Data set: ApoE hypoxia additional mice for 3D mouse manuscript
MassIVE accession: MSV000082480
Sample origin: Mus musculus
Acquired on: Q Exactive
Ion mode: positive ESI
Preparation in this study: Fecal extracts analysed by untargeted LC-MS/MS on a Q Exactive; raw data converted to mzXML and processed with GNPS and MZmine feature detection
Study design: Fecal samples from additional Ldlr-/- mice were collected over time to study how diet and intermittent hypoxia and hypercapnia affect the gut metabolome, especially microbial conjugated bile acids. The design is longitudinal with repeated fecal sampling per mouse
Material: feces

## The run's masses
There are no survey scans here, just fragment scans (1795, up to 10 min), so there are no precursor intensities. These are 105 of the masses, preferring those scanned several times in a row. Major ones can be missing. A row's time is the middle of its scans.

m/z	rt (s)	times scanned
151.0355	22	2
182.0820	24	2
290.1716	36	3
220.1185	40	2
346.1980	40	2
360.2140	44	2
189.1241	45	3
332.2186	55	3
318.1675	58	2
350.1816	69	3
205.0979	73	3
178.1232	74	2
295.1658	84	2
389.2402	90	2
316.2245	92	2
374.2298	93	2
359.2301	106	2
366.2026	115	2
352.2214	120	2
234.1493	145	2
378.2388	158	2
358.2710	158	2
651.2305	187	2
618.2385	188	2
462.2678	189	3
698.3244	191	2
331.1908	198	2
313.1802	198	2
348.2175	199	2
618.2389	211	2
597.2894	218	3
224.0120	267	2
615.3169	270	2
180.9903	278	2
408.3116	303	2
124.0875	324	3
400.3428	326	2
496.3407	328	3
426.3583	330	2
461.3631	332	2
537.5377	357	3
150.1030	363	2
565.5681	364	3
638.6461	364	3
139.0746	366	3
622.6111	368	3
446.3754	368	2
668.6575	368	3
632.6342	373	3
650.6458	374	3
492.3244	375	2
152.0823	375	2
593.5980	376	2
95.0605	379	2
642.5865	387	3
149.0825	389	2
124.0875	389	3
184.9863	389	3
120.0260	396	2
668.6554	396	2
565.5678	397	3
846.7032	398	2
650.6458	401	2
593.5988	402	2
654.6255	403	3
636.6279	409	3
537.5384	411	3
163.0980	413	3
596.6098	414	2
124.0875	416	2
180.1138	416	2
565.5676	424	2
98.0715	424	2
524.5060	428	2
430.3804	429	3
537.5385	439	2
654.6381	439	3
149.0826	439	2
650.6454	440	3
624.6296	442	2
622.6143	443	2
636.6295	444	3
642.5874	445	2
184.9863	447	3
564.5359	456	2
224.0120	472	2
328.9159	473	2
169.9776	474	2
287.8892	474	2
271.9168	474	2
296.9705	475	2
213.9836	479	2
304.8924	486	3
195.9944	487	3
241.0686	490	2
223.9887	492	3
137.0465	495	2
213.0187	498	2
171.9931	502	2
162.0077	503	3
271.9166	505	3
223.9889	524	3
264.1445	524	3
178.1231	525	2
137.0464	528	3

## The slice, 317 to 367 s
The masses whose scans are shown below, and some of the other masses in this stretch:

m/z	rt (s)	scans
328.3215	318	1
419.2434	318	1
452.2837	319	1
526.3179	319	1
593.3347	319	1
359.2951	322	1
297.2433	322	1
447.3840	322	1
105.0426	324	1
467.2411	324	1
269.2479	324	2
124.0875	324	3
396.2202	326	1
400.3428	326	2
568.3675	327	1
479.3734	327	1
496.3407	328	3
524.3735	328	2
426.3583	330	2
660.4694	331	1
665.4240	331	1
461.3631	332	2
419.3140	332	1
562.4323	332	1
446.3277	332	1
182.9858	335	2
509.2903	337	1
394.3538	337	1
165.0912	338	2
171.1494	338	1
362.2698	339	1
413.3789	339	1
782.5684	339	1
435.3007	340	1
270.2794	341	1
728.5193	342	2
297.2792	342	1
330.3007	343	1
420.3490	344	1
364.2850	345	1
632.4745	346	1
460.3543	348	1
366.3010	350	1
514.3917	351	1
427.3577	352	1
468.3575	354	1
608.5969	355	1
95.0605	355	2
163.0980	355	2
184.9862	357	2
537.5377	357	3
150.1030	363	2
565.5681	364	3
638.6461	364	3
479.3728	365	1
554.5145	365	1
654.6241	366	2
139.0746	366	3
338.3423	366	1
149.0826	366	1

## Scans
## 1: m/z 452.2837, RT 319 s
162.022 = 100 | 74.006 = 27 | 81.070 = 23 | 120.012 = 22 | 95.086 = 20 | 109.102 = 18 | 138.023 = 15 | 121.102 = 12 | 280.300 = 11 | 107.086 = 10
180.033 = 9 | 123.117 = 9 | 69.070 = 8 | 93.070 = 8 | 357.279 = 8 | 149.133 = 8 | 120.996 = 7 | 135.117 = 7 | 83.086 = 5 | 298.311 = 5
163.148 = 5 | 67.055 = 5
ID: Tentatively CC(=O)NC(CS(=O)CC=C(C)CCC=C(C)CCC=C(C)CCC=C(C)C)C(=O)O (C25H41NO4S, [M+H]+). Confidence 0.52.
Peaks: 357.279 C24H37O2+ (loss of CH5NO2S); 280.300 C19H38N+; 180.033 C5H10NO4S+; 163.148 C12H19+; 162.022 C5H8NO3S+; 149.133 C11H17+; 138.023 C3H8NO3S+; 135.117 C10H15+; 123.117 C9H15+; 121.102 C9H13+; 120.996 C3H5O3S+; 120.012 C3H6NO2S+; 109.102 C8H13+; 107.086 C8H11+; 95.086 C7H11+; 93.070 C7H9+; 83.086 C6H11+; 81.070 C6H9+; 74.006 C2H4NS+; 69.070 C5H9+; 67.055 C5H7+
Chance of each structure for C25H41NO4S [M+H]+: 0.52 CC(=O)NC(CS(=O)CC=C(C)CCC=C(C)CCC=C(C)CCC=C(C)C)C(=O)O; 0.48 none of these

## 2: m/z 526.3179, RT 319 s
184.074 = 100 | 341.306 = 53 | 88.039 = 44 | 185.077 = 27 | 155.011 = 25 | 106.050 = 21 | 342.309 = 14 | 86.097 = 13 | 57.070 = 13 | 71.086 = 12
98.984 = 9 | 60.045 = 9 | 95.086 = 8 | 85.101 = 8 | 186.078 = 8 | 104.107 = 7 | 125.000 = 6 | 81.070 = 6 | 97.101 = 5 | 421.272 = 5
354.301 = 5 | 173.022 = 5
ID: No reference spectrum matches. No formula scored well. Low-mass fragments fit 106.050 C3H8NO3+, 104.107 C5H14NO+, 97.101 C7H13+, 95.086 C7H11+, 88.039 C3H6NO2+, 86.097 C5H12N+, 85.101 C6H13+, 81.070 C6H9+, 71.086 C5H11+, 60.045 C2H6NO+, 57.070 C4H9+.

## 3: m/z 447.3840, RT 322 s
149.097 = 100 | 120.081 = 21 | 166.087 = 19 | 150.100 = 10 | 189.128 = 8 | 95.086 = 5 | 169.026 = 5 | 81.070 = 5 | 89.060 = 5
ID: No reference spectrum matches. Tentative formulas, best first: C29H51O3+, score 0.32. Low-mass fragments fit 149.097 C10H13O+, 120.081 C8H10N+, 95.086 C7H11+.

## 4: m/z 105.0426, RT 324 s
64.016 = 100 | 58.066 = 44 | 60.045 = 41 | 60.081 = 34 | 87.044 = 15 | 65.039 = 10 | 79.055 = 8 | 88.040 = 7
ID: Composition C4H6N2Na+; not identified further. This ion alone may not settle the call.

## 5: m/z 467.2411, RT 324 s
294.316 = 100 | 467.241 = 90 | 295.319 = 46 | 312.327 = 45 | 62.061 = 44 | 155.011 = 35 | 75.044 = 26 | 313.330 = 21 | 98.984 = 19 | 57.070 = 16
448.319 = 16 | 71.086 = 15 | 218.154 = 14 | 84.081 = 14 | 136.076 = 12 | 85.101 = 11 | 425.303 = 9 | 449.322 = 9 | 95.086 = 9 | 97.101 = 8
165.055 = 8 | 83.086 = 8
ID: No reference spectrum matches. No formula scored well. Low-mass fragments fit 136.076 C8H10NO+, 97.101 C7H13+, 95.086 C7H11+, 85.101 C6H13+, 84.081 C5H10N+, 83.086 C6H11+, 75.044 C3H7O2+, 71.086 C5H11+, 62.061 C2H8NO+, 57.070 C4H9+.

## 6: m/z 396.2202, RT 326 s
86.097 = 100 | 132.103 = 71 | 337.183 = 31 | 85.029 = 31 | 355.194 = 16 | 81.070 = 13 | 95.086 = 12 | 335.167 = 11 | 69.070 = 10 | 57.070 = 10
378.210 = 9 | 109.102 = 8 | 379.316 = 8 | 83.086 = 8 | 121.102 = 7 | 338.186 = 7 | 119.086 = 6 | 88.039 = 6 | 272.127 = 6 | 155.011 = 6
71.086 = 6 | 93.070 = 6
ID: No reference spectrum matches. Tentative formulas, best first: C21H34NO4S+, score 0.59. Assuming C21H34NO4S+: assigned ions: 378.210 C21H32NO3S+, 355.194 C19H31O4S+, 337.183 C19H29O3S+, 132.103 C6H14NO2+, 121.102 C9H13+, 119.086 C9H11+, 109.102 C8H13+, 95.086 C7H11+, 93.070 C7H9+, 88.039 C3H6NO2+, 86.097 C5H12N+, 85.029 C4H5O2+, 83.086 C6H11+, 81.070 C6H9+, 71.086 C5H11+, 69.070 C5H9+, 57.070 C4H9+.

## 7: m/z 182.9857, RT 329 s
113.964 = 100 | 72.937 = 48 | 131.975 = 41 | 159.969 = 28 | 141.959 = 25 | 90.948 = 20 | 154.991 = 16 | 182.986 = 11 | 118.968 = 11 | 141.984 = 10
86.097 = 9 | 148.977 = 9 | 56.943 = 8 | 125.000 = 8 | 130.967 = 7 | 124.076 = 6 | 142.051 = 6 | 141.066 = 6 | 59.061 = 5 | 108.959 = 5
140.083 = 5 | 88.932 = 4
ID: Reads as inorganic or metal-containing ion. Confidence 0.80.

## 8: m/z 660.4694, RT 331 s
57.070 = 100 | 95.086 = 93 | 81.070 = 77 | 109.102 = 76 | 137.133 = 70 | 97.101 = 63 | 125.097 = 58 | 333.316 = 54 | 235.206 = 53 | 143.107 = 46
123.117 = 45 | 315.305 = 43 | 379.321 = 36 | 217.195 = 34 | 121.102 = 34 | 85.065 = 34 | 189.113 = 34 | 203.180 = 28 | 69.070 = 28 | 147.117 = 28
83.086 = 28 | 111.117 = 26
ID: C35H66NO10+; most likely C35H62O10 as [M+NH4]+. No structure assigned. Confidence 0.86.
Peaks: 379.321 C24H43O3+; 333.316 C23H41O+; 315.305 C23H39+; 235.206 C16H27O+; 217.195 C16H25+; 203.180 C15H23+; 189.113 C9H17O4+; 147.117 C11H15+; 143.107 C8H15O2+; 137.133 C10H17+; 125.097 C8H13O+; 123.117 C9H15+; 121.102 C9H13+; 111.117 C8H15+; 109.102 C8H13+; 97.101 C7H13+; 95.086 C7H11+; 85.065 C5H9O+; 83.086 C6H11+; 81.070 C6H9+; 69.070 C5H9+; 57.070 C4H9+

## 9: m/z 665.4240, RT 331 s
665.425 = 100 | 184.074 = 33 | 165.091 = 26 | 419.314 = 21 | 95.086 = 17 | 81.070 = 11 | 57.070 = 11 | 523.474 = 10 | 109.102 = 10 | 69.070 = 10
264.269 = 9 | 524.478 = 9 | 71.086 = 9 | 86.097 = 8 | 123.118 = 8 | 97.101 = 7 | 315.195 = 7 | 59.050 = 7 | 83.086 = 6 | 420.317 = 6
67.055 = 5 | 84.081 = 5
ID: Elutes with scan 8, and together they fit one molecule, C35H62O10, as [M+NH4]+ there and [M+Na]+ here. Without that clue: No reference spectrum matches. No formula scored well. Low-mass fragments fit 123.118 C9H15+, 109.102 C8H13+, 97.101 C7H13+, 95.086 C7H11+, 86.097 C5H12N+, 84.081 C5H10N+, 83.086 C6H11+, 81.070 C6H9+, 71.086 C5H11+, 69.070 C5H9+, 67.055 C5H7+, 59.050 C3H7O+, 57.070 C4H9+.

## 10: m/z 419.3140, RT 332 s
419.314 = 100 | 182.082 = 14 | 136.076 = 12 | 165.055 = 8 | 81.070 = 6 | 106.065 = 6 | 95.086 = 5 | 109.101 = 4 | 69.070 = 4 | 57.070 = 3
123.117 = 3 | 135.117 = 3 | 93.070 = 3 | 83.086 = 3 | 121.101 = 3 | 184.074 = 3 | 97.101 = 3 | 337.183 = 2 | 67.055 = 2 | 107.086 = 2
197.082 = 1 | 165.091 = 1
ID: Ion formula probably C24H44NaO4+. This ion alone may not settle the call.

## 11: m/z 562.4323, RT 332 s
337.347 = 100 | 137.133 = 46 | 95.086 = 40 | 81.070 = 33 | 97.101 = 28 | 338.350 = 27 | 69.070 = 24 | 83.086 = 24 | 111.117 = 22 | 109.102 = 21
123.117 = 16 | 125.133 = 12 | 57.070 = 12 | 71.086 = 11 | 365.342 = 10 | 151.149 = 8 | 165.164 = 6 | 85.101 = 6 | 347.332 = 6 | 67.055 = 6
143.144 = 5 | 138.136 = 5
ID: Ion formula probably C30H60NO8+. Confidence 0.56.
Peaks: 365.342 C24H45O2+; 337.347 C23H45O+; 165.164 C12H21+; 151.149 C11H19+; 143.144 C9H19O+; 137.133 C10H17+; 125.133 C9H17+; 123.117 C9H15+; 111.117 C8H15+; 109.102 C8H13+; 97.101 C7H13+; 95.086 C7H11+; 85.101 C6H13+; 83.086 C6H11+; 81.070 C6H9+; 71.086 C5H11+; 69.070 C5H9+; 67.055 C5H7+; 57.070 C4H9+

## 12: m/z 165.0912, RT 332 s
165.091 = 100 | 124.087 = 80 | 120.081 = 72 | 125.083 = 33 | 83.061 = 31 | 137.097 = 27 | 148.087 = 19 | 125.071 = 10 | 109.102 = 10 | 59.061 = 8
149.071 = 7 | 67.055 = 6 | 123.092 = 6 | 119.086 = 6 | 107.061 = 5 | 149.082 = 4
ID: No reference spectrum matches. No formula scored well. Losses from the precursor: CO to 137.097. Low-mass fragments fit 148.087 C8H10N3+, 137.097 C9H13O+, 125.071 C6H9N2O+, 124.087 C6H10N3+, 123.092 C7H11N2+, 120.081 C8H10N+, 119.086 C9H11+, 109.102 C8H13+, 107.061 C6H7N2+, 67.055 C5H7+, 59.061 C2H7N2+.

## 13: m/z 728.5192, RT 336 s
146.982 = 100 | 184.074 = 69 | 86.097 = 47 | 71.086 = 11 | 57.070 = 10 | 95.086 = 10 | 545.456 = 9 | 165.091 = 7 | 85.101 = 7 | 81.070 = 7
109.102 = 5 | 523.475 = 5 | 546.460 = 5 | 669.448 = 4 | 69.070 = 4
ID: Ion formula probably C38H76NNaO8P+. Confidence 0.57.
Peaks: 669.448 C35H67NaO8P+ (loss of C3H9N); 523.475 C33H63O4+; 165.091 C10H13O2+; 146.982 C2H5NaO4P+; 109.102 C8H13+; 95.086 C7H11+; 86.097 C5H12N+; 85.101 C6H13+; 81.070 C6H9+; 71.086 C5H11+; 69.070 C5H9+; 57.070 C4H9+

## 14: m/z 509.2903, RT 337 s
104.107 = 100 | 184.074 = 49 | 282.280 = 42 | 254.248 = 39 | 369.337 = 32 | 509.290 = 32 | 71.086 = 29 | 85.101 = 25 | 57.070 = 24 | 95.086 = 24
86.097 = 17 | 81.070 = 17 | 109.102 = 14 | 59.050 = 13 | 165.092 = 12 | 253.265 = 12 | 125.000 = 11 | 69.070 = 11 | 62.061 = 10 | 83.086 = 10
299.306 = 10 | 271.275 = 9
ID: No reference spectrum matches. No formula scored well. Low-mass fragments fit 165.092 C10H13O2+, 109.102 C8H13+, 104.107 C5H14NO+, 95.086 C7H11+, 86.097 C5H12N+, 85.101 C6H13+, 83.086 C6H11+, 81.070 C6H9+, 71.086 C5H11+, 69.070 C5H9+, 62.061 C2H8NO+, 59.050 C3H7O+, 57.070 C4H9+.

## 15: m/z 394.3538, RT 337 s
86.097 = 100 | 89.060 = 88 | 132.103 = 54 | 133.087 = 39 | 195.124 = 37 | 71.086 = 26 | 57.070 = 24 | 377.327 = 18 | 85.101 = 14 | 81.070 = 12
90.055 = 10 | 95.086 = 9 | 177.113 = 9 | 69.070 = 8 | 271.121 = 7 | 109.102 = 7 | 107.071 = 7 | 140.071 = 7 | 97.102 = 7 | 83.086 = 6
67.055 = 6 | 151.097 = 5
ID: Ion formula probably C21H48NO5+. Confidence 0.60.
Peaks: 377.327 C21H45O5+ (loss of NH3); 195.124 C8H19O5+; 151.097 C6H15O4+; 109.102 C8H13+; 107.071 C4H11O3+; 97.102 C7H13+; 95.086 C7H11+; 85.101 C6H13+; 83.086 C6H11+; 81.070 C6H9+; 71.086 C5H11+; 69.070 C5H9+; 67.055 C5H7+; 57.070 C4H9+

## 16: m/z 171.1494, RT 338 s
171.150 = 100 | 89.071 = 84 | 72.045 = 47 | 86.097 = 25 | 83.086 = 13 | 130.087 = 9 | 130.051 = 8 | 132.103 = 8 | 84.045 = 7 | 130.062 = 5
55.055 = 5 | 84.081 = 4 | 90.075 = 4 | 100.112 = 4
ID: C9H19N2O+; most likely C9H18N2O as [M+H]+. No structure assigned. Confidence 0.89.
Peaks: 171.150 precursor; 100.112 C6H14N+ (loss of C3H5NO); 89.071 C3H9N2O+ (loss of C6H10); 86.097 C5H12N+ (loss of C4H7NO); 84.081 C5H10N+ (loss of C4H9NO); 84.045 C4H6NO+ (loss of C5H13N); 83.086 C6H11+ (loss of C3H8N2O); 72.045 C3H6NO+ (loss of C6H13N); 55.055 C4H7+
Chance of each structure for C9H18N2O [M+H]+: 0.45 3-Cyclohexyl-1,1-dimethylurea, CN(C)C(=O)NC1CCCCC1; 0.55 none of these

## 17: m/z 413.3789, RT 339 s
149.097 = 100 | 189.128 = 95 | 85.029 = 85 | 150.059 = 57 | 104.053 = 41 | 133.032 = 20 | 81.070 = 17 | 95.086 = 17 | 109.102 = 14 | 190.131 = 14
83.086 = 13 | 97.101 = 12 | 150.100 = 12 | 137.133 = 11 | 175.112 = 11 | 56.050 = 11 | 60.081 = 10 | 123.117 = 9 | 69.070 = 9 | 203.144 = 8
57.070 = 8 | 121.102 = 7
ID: Ion formula probably C29H49O+. Confidence 0.58.
Peaks: 203.144 C14H19O+; 189.128 C13H17O+; 175.112 C12H15O+; 149.097 C10H13O+; 137.133 C10H17+; 123.117 C9H15+; 121.102 C9H13+; 109.102 C8H13+; 97.101 C7H13+; 95.086 C7H11+; 83.086 C6H11+; 81.070 C6H9+; 69.070 C5H9+; 57.070 C4H9+

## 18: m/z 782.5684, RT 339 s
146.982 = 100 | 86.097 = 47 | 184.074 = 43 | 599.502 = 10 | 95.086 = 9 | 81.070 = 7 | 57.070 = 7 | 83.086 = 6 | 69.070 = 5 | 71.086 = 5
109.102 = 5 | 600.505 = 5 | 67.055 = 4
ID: C42H82NNaO8P+; most likely C42H82NO8P as [M+Na]+. No structure assigned. Confidence 0.73. Likely class: Glycerophospholipids.
Peaks: 599.502 C37H68NaO4+; 146.982 C2H5NaO4P+; 109.102 C8H13+; 95.086 C7H11+; 86.097 C5H12N+; 83.086 C6H11+; 81.070 C6H9+; 71.086 C5H11+; 69.070 C5H9+; 67.055 C5H7+; 57.070 C4H9+

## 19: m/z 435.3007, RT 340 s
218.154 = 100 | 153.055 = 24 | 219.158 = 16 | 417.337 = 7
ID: Ion formula probably C28H39N2O2+. Confidence 0.73.
Peaks: 218.154 C14H20NO+

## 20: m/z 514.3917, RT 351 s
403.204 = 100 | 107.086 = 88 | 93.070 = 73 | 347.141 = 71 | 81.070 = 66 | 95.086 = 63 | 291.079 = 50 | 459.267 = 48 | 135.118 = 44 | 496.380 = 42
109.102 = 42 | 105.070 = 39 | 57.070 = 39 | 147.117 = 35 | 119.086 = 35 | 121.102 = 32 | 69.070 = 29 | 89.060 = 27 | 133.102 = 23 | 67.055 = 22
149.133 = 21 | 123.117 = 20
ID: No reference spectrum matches. No formula scored well. Low-mass fragments fit 149.133 C11H17+, 147.117 C11H15+, 135.118 C10H15+, 133.102 C10H13+, 123.117 C9H15+, 121.102 C9H13+, 119.086 C9H11+, 109.102 C8H13+, 107.086 C8H11+, 105.070 C8H9+, 95.086 C7H11+, 93.070 C7H9+, 89.060 C4H9O2+, 81.070 C6H9+, 69.070 C5H9+, 67.055 C5H7+, 57.070 C4H9+.

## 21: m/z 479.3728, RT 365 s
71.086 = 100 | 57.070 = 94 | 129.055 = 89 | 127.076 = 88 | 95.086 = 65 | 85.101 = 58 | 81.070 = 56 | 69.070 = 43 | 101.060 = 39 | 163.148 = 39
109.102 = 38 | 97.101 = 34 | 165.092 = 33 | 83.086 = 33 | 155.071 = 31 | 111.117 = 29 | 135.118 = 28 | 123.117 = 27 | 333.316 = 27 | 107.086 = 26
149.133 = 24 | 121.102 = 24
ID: Ion formula probably C29H51O5+. This ion alone may not settle the call. Confidence 0.76.
Peaks: 333.316 C23H41O+; 165.092 C10H13O2+; 163.148 C12H19+; 155.071 C8H11O3+; 149.133 C11H17+; 135.118 C10H15+; 129.055 C6H9O3+; 127.076 C7H11O2+; 123.117 C9H15+; 121.102 C9H13+; 111.117 C8H15+; 109.102 C8H13+; 107.086 C8H11+; 101.060 C5H9O2+; 97.101 C7H13+; 95.086 C7H11+; 85.101 C6H13+; 83.086 C6H11+; 81.070 C6H9+; 71.086 C5H11+; 69.070 C5H9+; 57.070 C4H9+

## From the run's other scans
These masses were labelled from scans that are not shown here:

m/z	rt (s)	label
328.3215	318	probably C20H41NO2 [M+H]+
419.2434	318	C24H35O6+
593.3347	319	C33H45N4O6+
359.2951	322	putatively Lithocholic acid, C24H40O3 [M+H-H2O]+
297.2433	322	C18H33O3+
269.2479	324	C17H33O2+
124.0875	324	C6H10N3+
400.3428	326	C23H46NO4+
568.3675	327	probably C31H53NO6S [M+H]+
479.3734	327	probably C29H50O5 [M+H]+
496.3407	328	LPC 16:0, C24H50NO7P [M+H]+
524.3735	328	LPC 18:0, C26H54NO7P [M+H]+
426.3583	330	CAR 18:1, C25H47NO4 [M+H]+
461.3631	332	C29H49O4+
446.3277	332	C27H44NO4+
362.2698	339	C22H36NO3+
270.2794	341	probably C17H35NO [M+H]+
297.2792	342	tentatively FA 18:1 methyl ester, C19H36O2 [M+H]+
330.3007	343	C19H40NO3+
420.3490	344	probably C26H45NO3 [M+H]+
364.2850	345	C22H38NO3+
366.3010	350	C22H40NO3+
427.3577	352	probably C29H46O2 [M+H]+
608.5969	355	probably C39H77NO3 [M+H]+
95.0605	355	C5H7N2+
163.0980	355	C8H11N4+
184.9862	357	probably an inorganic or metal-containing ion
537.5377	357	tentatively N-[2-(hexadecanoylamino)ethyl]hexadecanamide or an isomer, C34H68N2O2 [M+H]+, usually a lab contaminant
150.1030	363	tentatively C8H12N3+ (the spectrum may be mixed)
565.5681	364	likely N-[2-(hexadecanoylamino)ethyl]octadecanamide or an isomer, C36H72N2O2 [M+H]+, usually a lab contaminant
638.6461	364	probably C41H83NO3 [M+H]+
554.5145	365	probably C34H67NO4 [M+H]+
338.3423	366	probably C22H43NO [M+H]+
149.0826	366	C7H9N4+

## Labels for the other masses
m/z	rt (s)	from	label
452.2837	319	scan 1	tentatively CC(=O)NC(CS(=O)CC=C(C)CCC=C(C)CCC=C(C)CCC=C(C)C)C(=O)O, C25H41NO4S [M+H]+
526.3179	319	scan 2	unlabelled
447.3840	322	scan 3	unlabelled
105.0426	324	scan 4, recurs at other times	probably C4H6N2Na+ (perhaps background, or a peak's tail)
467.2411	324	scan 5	unlabelled
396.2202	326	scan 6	unlabelled
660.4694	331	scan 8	probably C35H62O10 [M+NH4]+
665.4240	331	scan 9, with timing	probably [M+Na]+ of the molecule that gives 660.4694 (C35H62O10)
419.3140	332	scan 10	tentatively C24H44NaO4+
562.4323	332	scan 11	tentatively C30H60NO8+
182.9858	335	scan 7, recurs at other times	probably an inorganic or metal-containing ion (perhaps background, or a peak's tail)
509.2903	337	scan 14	unlabelled
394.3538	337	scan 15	tentatively C21H48NO5+
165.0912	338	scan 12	unlabelled
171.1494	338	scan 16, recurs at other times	probably C9H18N2O [M+H]+ (perhaps background, or a peak's tail)
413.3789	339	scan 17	tentatively C29H49O+
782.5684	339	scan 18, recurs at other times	probably C42H82NO8P [M+Na]+ (perhaps background, or a peak's tail)
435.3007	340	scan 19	tentatively C28H39N2O2+
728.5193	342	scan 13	tentatively C38H76NNaO8P+
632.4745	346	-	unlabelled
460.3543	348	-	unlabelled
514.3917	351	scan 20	unlabelled
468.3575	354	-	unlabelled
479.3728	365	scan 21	tentatively C29H51O5+
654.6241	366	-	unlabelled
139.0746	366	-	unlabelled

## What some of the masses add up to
- At 331 s, 2 masses probably come from one molecule, C35H62O10: 660.4694 [M+NH4]+ and 665.4240 [M+Na]+.